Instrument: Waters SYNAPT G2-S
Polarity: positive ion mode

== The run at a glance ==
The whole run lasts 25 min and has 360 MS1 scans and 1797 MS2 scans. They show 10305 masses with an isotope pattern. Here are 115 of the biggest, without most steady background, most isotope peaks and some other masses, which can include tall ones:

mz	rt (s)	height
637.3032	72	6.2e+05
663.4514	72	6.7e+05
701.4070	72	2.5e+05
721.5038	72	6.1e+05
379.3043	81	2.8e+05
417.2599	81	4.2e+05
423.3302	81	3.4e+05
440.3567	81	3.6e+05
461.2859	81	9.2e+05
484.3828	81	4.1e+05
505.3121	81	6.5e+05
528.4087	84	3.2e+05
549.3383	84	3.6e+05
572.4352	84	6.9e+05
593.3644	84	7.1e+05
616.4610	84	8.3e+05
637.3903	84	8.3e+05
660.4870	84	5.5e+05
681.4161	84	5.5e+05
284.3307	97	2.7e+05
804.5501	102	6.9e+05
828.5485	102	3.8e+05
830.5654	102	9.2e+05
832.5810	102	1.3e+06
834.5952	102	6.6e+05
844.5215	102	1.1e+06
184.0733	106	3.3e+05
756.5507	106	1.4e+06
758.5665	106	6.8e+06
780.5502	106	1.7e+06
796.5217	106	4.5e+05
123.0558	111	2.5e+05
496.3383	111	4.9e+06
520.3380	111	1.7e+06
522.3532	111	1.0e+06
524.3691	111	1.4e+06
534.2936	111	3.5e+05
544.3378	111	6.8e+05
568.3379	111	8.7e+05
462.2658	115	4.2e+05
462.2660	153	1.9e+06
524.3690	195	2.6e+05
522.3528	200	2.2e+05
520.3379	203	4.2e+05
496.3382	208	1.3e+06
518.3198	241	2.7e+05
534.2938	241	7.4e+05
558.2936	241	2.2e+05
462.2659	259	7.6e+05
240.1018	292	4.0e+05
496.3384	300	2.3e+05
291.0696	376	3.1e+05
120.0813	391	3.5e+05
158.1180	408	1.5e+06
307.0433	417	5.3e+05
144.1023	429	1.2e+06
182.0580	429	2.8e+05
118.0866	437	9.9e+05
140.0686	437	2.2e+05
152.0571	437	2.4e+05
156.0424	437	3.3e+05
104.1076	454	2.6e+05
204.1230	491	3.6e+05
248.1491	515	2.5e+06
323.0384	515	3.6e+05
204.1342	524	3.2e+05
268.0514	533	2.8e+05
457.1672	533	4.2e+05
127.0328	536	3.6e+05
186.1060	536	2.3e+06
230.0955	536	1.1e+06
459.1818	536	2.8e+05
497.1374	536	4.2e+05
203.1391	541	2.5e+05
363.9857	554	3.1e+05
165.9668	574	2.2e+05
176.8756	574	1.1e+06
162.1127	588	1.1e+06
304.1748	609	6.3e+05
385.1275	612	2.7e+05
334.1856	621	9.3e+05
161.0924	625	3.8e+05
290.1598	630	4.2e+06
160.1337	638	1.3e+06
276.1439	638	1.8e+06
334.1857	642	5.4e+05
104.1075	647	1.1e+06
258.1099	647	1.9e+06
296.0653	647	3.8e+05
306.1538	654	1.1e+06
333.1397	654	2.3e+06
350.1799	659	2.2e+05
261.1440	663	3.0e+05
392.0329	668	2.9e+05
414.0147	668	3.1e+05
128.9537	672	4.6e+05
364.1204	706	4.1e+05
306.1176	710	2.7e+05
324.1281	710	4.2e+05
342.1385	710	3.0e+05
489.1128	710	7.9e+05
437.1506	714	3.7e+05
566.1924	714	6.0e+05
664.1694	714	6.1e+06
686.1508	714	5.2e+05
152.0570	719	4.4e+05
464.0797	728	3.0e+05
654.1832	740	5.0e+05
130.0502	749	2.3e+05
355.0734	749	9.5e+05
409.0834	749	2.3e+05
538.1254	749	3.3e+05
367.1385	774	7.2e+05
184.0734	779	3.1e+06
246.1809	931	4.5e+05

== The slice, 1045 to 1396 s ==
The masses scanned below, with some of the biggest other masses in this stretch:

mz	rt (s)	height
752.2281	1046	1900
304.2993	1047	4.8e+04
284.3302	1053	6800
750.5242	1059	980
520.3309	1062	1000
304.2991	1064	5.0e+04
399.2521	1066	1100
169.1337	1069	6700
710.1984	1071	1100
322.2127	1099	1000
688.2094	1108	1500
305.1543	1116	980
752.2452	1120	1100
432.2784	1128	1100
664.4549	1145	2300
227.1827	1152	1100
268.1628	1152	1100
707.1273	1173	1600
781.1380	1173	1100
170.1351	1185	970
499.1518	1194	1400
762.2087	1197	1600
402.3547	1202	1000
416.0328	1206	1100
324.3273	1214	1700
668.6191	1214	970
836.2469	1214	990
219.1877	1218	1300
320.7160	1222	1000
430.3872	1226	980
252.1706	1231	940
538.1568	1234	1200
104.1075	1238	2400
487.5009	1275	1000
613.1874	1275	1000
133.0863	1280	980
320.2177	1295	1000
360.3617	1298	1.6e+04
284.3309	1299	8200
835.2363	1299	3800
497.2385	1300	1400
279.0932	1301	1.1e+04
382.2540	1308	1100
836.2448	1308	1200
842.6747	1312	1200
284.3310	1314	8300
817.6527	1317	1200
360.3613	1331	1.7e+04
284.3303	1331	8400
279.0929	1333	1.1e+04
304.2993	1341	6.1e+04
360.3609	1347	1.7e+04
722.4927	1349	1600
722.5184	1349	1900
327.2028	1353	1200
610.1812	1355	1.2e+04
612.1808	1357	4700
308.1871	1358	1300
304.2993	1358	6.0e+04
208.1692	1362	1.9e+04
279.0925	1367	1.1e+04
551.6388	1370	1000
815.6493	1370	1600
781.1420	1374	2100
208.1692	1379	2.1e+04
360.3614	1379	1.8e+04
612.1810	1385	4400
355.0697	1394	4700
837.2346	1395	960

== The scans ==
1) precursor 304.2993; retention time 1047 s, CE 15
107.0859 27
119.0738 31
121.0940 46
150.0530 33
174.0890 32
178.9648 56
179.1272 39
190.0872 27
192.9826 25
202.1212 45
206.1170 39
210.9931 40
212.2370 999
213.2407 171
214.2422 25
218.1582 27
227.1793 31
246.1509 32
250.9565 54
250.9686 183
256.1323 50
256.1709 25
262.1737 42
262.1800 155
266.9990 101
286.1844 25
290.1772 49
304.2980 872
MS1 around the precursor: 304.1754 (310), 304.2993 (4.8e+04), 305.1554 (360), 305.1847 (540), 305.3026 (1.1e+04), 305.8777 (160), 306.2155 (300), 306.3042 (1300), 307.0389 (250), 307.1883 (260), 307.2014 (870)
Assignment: Formula candidates: C21H38N+, score 0.12.

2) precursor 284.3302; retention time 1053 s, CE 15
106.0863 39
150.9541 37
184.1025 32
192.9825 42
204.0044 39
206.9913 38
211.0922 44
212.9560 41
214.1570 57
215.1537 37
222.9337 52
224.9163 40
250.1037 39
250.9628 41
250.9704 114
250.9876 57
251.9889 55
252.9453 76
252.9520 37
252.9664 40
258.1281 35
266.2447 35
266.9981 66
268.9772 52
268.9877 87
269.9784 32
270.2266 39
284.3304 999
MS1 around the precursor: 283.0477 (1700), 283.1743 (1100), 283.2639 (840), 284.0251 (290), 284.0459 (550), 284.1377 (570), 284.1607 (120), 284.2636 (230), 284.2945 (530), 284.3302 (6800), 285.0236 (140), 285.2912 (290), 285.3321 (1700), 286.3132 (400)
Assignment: Unknown.

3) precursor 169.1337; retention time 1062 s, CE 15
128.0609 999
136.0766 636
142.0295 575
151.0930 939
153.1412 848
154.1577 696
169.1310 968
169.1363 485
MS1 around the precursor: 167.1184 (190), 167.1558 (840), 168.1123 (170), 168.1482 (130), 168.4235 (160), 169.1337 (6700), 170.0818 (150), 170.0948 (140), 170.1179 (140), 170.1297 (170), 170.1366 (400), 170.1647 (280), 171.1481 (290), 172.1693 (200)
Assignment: Ion formula probably C9H17N2O+. A better scan would help confirm this. Some main peaks are unassigned, so the spectrum may be mixed.

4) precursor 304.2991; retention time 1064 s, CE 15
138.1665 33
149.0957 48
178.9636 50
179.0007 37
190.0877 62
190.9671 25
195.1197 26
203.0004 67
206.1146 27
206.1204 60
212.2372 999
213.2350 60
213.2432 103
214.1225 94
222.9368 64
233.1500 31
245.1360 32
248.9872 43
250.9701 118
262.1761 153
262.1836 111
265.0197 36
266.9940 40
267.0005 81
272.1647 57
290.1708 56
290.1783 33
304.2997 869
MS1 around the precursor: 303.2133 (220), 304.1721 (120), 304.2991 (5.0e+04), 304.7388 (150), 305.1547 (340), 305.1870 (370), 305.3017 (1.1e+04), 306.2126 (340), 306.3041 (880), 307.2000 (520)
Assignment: Tentatively Benzododecinium, CCCCCCCCCCCC[N+](C)(C)Cc1ccccc1 or a related isomer (C21H38N, [M]+). Class: Benzene and substituted derivatives.
Annotated peaks: 304.2997 C21H38N+ precursor; 212.2372 C14H30N+ (C7H8 lost)

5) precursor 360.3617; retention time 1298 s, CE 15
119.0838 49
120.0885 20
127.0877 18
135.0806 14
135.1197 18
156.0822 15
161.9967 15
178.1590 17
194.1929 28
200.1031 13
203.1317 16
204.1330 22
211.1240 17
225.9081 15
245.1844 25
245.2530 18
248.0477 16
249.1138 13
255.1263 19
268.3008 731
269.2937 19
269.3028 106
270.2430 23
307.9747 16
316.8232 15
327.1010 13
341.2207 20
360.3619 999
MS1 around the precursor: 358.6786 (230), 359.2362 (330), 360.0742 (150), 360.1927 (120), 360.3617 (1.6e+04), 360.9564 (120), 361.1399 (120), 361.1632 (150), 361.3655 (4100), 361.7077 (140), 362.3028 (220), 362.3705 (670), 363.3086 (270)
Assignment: Tentatively Cetalkonium, CCCCCCCCCCCCCCCC[N+](C)(C)Cc1ccccc1 or a related isomer (C25H46N, [M]+). Class: Benzene and substituted derivatives.
Annotated peaks: 360.3619 C25H46N+ precursor; 268.3008 C18H38N+ (C7H8 lost)

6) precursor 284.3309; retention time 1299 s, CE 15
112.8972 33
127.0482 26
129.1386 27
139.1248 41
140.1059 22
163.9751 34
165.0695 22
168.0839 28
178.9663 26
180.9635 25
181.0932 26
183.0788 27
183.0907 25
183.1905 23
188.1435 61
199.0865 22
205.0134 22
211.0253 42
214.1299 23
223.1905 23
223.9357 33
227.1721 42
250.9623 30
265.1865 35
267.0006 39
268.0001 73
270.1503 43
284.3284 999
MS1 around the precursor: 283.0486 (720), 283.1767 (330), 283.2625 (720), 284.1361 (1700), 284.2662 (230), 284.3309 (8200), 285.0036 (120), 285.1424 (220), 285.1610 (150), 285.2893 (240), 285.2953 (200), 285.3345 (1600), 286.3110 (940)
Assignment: Ion formula probably C19H42N+. A better scan would help confirm this.

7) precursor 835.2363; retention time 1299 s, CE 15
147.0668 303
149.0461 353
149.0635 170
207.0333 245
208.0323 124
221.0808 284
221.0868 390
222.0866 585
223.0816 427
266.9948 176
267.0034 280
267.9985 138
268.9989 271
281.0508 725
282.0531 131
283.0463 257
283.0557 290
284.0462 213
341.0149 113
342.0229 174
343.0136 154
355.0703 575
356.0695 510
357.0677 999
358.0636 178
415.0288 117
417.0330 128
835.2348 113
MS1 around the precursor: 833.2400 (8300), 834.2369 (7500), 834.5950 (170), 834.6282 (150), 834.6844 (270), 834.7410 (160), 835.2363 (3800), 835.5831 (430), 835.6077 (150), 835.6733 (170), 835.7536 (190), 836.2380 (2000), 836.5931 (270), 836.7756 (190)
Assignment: By mass alone: 149.0461 C6H5N4O+, 147.0668 C7H7N4+.

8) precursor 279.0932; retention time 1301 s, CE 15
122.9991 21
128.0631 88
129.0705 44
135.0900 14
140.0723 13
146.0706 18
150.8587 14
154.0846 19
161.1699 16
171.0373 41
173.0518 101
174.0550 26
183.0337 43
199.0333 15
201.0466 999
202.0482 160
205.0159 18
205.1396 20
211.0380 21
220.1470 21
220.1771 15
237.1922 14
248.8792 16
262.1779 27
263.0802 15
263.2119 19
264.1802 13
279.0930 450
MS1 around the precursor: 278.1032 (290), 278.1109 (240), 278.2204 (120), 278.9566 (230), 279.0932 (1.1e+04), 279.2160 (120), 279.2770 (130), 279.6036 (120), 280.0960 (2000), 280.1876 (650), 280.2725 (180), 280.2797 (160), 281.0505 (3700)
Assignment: Tentatively Triphenylphosphine oxide, O=P(c1ccccc1)(c1ccccc1)c1ccccc1 (C18H15OP, [M+H]+). Class: Benzene and substituted derivatives. A better scan would help confirm this.
Chance of each structure for C18H15OP [M+H]+: Triphenylphosphine oxide, O=P(c1ccccc1)(c1ccccc1)c1ccccc1: 54%; none of these: 46%
Annotated peaks: 279.0930 C18H16OP+ precursor; 201.0466 C12H10OP+ (C6H6 lost)

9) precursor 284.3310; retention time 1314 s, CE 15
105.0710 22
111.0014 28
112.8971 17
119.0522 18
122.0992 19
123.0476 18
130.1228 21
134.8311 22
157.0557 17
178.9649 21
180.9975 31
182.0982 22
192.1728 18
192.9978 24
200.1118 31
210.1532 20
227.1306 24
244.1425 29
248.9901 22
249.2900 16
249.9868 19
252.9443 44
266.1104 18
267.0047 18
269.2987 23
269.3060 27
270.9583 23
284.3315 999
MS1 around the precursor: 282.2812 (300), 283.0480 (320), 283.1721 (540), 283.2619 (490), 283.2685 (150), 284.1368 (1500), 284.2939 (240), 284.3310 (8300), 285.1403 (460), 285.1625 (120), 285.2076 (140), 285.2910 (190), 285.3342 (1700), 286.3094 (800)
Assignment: Ion formula probably C19H42N+. A better scan would help confirm this.

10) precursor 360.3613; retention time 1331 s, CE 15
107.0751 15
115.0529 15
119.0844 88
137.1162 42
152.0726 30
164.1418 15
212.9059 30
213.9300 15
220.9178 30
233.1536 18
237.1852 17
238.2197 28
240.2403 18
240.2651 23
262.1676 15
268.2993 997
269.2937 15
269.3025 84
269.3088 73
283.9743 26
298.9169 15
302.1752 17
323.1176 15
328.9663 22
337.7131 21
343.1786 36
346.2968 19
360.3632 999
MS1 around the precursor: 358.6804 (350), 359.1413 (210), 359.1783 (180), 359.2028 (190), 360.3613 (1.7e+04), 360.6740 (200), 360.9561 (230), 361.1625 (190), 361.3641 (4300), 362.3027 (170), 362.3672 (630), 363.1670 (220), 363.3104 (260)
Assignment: Tentatively Cetalkonium, CCCCCCCCCCCCCCCC[N+](C)(C)Cc1ccccc1 or a related isomer (C25H46N, [M]+). Class: Benzene and substituted derivatives.
Annotated peaks: 360.3632 C25H46N+ precursor; 268.2993 C18H38N+ (C7H8 lost)

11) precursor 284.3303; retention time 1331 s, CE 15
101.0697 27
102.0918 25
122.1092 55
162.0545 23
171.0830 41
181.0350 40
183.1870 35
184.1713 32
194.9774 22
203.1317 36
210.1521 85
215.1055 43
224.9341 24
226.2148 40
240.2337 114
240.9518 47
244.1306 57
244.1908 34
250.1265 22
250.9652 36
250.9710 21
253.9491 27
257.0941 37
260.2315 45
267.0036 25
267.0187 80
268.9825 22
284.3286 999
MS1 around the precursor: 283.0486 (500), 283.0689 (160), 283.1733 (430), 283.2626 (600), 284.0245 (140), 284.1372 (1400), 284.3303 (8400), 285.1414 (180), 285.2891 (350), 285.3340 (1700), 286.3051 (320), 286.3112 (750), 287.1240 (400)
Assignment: Ion formula probably C19H42N+.

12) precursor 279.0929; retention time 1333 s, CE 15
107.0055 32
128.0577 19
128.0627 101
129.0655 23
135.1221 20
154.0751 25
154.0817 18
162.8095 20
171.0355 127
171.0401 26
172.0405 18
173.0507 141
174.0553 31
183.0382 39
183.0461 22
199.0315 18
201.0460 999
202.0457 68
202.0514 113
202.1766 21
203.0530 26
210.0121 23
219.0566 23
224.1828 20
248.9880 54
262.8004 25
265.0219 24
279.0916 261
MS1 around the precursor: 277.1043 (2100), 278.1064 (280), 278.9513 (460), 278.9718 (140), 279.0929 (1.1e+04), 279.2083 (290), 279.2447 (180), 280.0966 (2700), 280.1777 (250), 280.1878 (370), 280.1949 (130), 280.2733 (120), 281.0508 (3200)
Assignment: Tentatively Triphenylphosphine oxide, O=P(c1ccccc1)(c1ccccc1)c1ccccc1 (C18H15OP, [M+H]+). Class: Benzene and substituted derivatives. A better scan would help confirm this.
Chance of each structure for C18H15OP [M+H]+: Triphenylphosphine oxide, O=P(c1ccccc1)(c1ccccc1)c1ccccc1: 62%; none of these: 38%
Annotated peaks: 279.0916 C18H16OP+ precursor; 201.0460 C12H10OP+ (C6H6 lost)

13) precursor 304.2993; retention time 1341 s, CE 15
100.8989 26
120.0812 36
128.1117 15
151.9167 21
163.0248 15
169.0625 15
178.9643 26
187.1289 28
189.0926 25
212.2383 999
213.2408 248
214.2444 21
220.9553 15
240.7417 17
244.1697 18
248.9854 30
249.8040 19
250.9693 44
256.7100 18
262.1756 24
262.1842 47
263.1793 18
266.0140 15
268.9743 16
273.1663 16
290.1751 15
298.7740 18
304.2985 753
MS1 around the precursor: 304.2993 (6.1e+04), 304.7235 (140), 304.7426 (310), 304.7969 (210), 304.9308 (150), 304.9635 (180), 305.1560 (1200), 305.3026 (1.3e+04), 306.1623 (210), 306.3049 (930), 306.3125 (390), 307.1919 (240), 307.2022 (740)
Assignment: Formula candidates: C21H38N+, score 0.28.

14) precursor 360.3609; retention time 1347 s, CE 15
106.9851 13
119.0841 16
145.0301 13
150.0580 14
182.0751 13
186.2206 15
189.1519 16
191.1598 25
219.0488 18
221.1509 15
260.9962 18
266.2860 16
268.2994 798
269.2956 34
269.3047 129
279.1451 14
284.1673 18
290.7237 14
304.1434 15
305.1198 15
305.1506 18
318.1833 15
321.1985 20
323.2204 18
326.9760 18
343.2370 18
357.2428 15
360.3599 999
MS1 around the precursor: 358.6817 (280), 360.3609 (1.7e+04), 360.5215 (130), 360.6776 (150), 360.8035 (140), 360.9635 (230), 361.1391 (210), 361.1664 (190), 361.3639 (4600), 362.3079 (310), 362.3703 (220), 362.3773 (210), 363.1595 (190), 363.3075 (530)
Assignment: Formula candidates: C25H46N+, score 0.20.

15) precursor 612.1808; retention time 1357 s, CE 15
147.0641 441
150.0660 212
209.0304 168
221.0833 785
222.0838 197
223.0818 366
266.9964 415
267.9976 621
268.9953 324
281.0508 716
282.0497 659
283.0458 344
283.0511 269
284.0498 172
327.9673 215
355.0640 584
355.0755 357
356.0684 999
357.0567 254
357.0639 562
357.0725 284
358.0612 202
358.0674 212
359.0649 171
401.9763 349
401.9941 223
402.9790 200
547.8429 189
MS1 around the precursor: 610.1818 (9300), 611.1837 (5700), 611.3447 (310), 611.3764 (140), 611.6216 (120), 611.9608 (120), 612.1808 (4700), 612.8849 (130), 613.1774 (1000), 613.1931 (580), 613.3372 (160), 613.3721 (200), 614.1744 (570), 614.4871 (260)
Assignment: Reads as siloxane background ion. A better scan would help confirm this.

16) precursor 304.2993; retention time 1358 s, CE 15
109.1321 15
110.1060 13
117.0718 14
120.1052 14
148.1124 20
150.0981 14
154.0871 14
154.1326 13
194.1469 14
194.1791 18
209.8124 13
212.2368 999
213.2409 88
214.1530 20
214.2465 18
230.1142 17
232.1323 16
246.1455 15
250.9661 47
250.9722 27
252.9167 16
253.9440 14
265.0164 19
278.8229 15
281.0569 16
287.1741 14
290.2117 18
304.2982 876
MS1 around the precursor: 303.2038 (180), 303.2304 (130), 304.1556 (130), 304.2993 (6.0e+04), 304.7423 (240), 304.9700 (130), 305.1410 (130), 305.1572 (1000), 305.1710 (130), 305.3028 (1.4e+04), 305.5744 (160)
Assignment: Formula candidates: C21H38N+, score 0.35.

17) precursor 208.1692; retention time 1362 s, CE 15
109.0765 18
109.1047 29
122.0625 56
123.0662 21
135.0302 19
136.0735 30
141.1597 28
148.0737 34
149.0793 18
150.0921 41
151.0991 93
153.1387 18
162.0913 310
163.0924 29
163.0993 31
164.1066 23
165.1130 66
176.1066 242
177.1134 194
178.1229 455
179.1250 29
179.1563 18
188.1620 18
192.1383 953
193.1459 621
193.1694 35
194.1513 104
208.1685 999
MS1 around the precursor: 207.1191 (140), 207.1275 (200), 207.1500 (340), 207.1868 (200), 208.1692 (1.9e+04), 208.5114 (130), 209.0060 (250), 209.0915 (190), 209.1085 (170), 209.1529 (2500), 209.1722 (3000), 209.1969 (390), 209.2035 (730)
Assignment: Ion formula probably C13H22NO+.
Chance of each structure for C13H21NO [M+H]+: CC(C)(C)c1ccc(O)c(C(C)(C)C)n1 (in silico): 13%; none of these: 87%
Annotated peaks: 208.1685 C13H22NO+ precursor; 193.1459 C12H19NO+•; 192.1383 C12H18NO+ (CH4 lost); 178.1229 C11H16NO+ (C2H6 lost); 150.0921 C9H12NO+ (C4H10 lost)

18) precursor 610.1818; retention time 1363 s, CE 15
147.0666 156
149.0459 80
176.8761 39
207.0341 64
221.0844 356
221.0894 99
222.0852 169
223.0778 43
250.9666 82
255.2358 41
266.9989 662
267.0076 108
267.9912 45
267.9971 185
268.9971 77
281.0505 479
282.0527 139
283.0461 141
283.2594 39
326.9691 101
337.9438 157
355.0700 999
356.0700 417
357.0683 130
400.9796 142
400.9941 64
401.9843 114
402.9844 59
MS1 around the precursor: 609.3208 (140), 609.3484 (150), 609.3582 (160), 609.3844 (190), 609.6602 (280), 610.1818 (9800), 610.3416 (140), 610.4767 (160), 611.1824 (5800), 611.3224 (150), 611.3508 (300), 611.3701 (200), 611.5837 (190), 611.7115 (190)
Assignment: By mass alone: 149.0459 C6H5N4O+, 147.0666 C7H7N4+.

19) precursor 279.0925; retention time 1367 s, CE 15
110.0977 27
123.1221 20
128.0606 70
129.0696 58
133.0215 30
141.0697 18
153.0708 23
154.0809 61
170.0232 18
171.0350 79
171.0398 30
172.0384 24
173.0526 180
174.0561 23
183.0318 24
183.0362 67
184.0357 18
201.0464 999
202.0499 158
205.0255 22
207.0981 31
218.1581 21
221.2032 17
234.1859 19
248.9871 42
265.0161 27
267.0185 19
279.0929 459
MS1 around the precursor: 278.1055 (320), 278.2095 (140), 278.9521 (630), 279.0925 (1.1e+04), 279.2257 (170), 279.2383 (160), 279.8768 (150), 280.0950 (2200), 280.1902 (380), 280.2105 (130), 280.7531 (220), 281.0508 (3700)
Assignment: Tentatively Triphenylphosphine oxide, O=P(c1ccccc1)(c1ccccc1)c1ccccc1 (C18H15OP, [M+H]+). Class: Benzene and substituted derivatives. A better scan would help confirm this.
Chance of each structure for C18H15OP [M+H]+: Triphenylphosphine oxide, O=P(c1ccccc1)(c1ccccc1)c1ccccc1: 70%; none of these: 30%
Annotated peaks: 279.0929 C18H16OP+ precursor; 201.0464 C12H10OP+ (C6H6 lost)

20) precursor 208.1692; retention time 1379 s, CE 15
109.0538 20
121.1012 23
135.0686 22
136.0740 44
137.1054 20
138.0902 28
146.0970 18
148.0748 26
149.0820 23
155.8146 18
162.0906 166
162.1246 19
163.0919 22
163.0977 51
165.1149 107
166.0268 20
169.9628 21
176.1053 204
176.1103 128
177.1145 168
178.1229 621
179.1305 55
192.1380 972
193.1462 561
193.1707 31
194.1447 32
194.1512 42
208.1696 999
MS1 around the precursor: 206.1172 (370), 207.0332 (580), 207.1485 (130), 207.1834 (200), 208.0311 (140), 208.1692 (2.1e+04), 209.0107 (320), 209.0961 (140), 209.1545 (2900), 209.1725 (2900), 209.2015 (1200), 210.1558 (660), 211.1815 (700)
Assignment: Ion formula probably C13H22NO+.
Chance of each structure for C13H21NO [M+H]+: CC(C)(C)c1ccc(O)c(C(C)(C)C)n1 (in silico): 13%; none of these: 87%
Annotated peaks: 208.1696 C13H22NO+ precursor; 193.1462 C12H19NO+•; 192.1380 C12H18NO+ (CH4 lost); 178.1229 C11H16NO+ (C2H6 lost); 165.1149 C10H15NO+•

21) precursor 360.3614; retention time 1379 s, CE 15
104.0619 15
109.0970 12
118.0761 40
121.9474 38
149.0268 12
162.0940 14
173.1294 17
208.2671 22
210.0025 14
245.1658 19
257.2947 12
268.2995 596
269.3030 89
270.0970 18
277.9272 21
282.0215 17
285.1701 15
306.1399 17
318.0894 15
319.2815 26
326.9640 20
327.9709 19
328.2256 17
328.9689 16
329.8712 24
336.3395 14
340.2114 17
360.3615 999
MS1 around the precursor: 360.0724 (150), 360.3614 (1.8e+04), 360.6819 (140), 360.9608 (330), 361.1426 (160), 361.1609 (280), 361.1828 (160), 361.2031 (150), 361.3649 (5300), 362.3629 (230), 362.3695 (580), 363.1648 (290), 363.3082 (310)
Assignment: Tentatively Cetalkonium, CCCCCCCCCCCCCCCC[N+](C)(C)Cc1ccccc1 or a related isomer (C25H46N, [M]+). Class: Benzene and substituted derivatives.
Annotated peaks: 360.3615 C25H46N+ precursor; 268.2995 C18H38N+ (C7H8 lost)

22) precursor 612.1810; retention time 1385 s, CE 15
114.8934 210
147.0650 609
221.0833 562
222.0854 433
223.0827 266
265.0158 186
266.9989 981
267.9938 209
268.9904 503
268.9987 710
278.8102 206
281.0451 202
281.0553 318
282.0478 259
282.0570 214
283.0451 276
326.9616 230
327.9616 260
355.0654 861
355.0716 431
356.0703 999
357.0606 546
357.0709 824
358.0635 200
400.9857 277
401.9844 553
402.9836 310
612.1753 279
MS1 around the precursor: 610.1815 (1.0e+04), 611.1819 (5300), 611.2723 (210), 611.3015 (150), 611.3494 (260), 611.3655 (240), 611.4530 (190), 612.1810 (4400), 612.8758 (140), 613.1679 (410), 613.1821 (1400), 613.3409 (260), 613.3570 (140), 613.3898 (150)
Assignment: Reads as siloxane background ion. A better scan would help confirm this.

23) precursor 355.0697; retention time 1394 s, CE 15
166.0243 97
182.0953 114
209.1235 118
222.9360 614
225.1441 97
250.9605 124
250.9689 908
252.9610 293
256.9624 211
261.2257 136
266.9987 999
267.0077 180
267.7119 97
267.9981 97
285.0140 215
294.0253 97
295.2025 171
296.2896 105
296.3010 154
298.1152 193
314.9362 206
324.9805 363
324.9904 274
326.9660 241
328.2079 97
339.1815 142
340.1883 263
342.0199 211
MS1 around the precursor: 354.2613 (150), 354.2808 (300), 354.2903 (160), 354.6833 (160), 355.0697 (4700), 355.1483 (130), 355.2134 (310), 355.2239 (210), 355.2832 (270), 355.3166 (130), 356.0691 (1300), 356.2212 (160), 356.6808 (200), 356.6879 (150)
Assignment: By mass alone: 166.0243 C6H4N3O3+.

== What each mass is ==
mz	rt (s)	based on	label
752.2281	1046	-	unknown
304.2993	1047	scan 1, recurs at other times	unknown (perhaps background, or a peak's tail)
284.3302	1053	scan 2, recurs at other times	unknown (perhaps background, or a peak's tail)
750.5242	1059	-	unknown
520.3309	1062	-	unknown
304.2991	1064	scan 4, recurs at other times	tentatively Benzododecinium or an isomer, C21H38N [M]+, usually a lab contaminant (perhaps background, or a peak's tail)
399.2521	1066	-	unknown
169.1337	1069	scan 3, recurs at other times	tentatively C9H17N2O+ (the spectrum may be mixed) (perhaps background, or a peak's tail)
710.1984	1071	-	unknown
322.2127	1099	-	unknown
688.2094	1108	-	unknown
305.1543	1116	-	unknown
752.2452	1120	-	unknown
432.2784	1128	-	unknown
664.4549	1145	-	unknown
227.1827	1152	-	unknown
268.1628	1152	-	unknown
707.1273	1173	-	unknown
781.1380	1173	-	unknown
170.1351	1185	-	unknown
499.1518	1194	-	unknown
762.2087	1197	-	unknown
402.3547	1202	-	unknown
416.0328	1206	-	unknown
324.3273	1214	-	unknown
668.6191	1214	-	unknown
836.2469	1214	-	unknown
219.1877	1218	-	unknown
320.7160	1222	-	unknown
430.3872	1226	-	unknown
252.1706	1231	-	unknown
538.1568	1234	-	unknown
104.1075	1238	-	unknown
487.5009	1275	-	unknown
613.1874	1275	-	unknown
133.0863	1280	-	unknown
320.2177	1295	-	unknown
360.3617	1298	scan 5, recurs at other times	tentatively Cetalkonium or an isomer, C25H46N [M]+, usually a lab contaminant (perhaps background, or a peak's tail)
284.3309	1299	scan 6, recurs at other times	tentatively C19H42N+ (perhaps background, or a peak's tail)
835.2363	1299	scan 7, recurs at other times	unknown (perhaps background, or a peak's tail)
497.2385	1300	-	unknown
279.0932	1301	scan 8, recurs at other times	tentatively Triphenylphosphine oxide, C18H15OP [M+H]+, usually a lab contaminant (perhaps background, or a peak's tail)
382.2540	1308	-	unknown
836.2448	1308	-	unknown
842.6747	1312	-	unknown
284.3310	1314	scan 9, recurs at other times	tentatively C19H42N+ (perhaps background, or a peak's tail)
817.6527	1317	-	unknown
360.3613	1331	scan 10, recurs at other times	tentatively Cetalkonium or an isomer, C25H46N [M]+, usually a lab contaminant (perhaps background, or a peak's tail)
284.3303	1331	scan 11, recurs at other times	tentatively C19H42N+ (perhaps background, or a peak's tail)
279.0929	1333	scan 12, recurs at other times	tentatively Triphenylphosphine oxide, C18H15OP [M+H]+, usually a lab contaminant (perhaps background, or a peak's tail)
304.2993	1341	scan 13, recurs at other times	unknown (perhaps background, or a peak's tail)
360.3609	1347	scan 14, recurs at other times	unknown (perhaps background, or a peak's tail)
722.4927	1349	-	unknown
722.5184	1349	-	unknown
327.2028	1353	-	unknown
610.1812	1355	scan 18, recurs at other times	unknown (perhaps background, or a peak's tail)
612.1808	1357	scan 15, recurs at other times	probably a siloxane background ion (perhaps background, or a peak's tail)
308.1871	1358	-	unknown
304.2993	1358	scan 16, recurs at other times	unknown (perhaps background, or a peak's tail)
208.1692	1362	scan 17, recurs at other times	tentatively C13H22NO+ (perhaps background, or a peak's tail)
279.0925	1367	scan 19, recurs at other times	tentatively Triphenylphosphine oxide, C18H15OP [M+H]+, usually a lab contaminant (perhaps background, or a peak's tail)
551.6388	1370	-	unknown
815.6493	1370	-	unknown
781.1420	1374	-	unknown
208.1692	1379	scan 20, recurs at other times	tentatively C13H22NO+ (perhaps background, or a peak's tail)
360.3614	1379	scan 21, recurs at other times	tentatively Cetalkonium or an isomer, C25H46N [M]+, usually a lab contaminant (perhaps background, or a peak's tail)
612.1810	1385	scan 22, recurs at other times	probably a siloxane background ion (perhaps background, or a peak's tail)
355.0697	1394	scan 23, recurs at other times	unknown (perhaps background, or a peak's tail)
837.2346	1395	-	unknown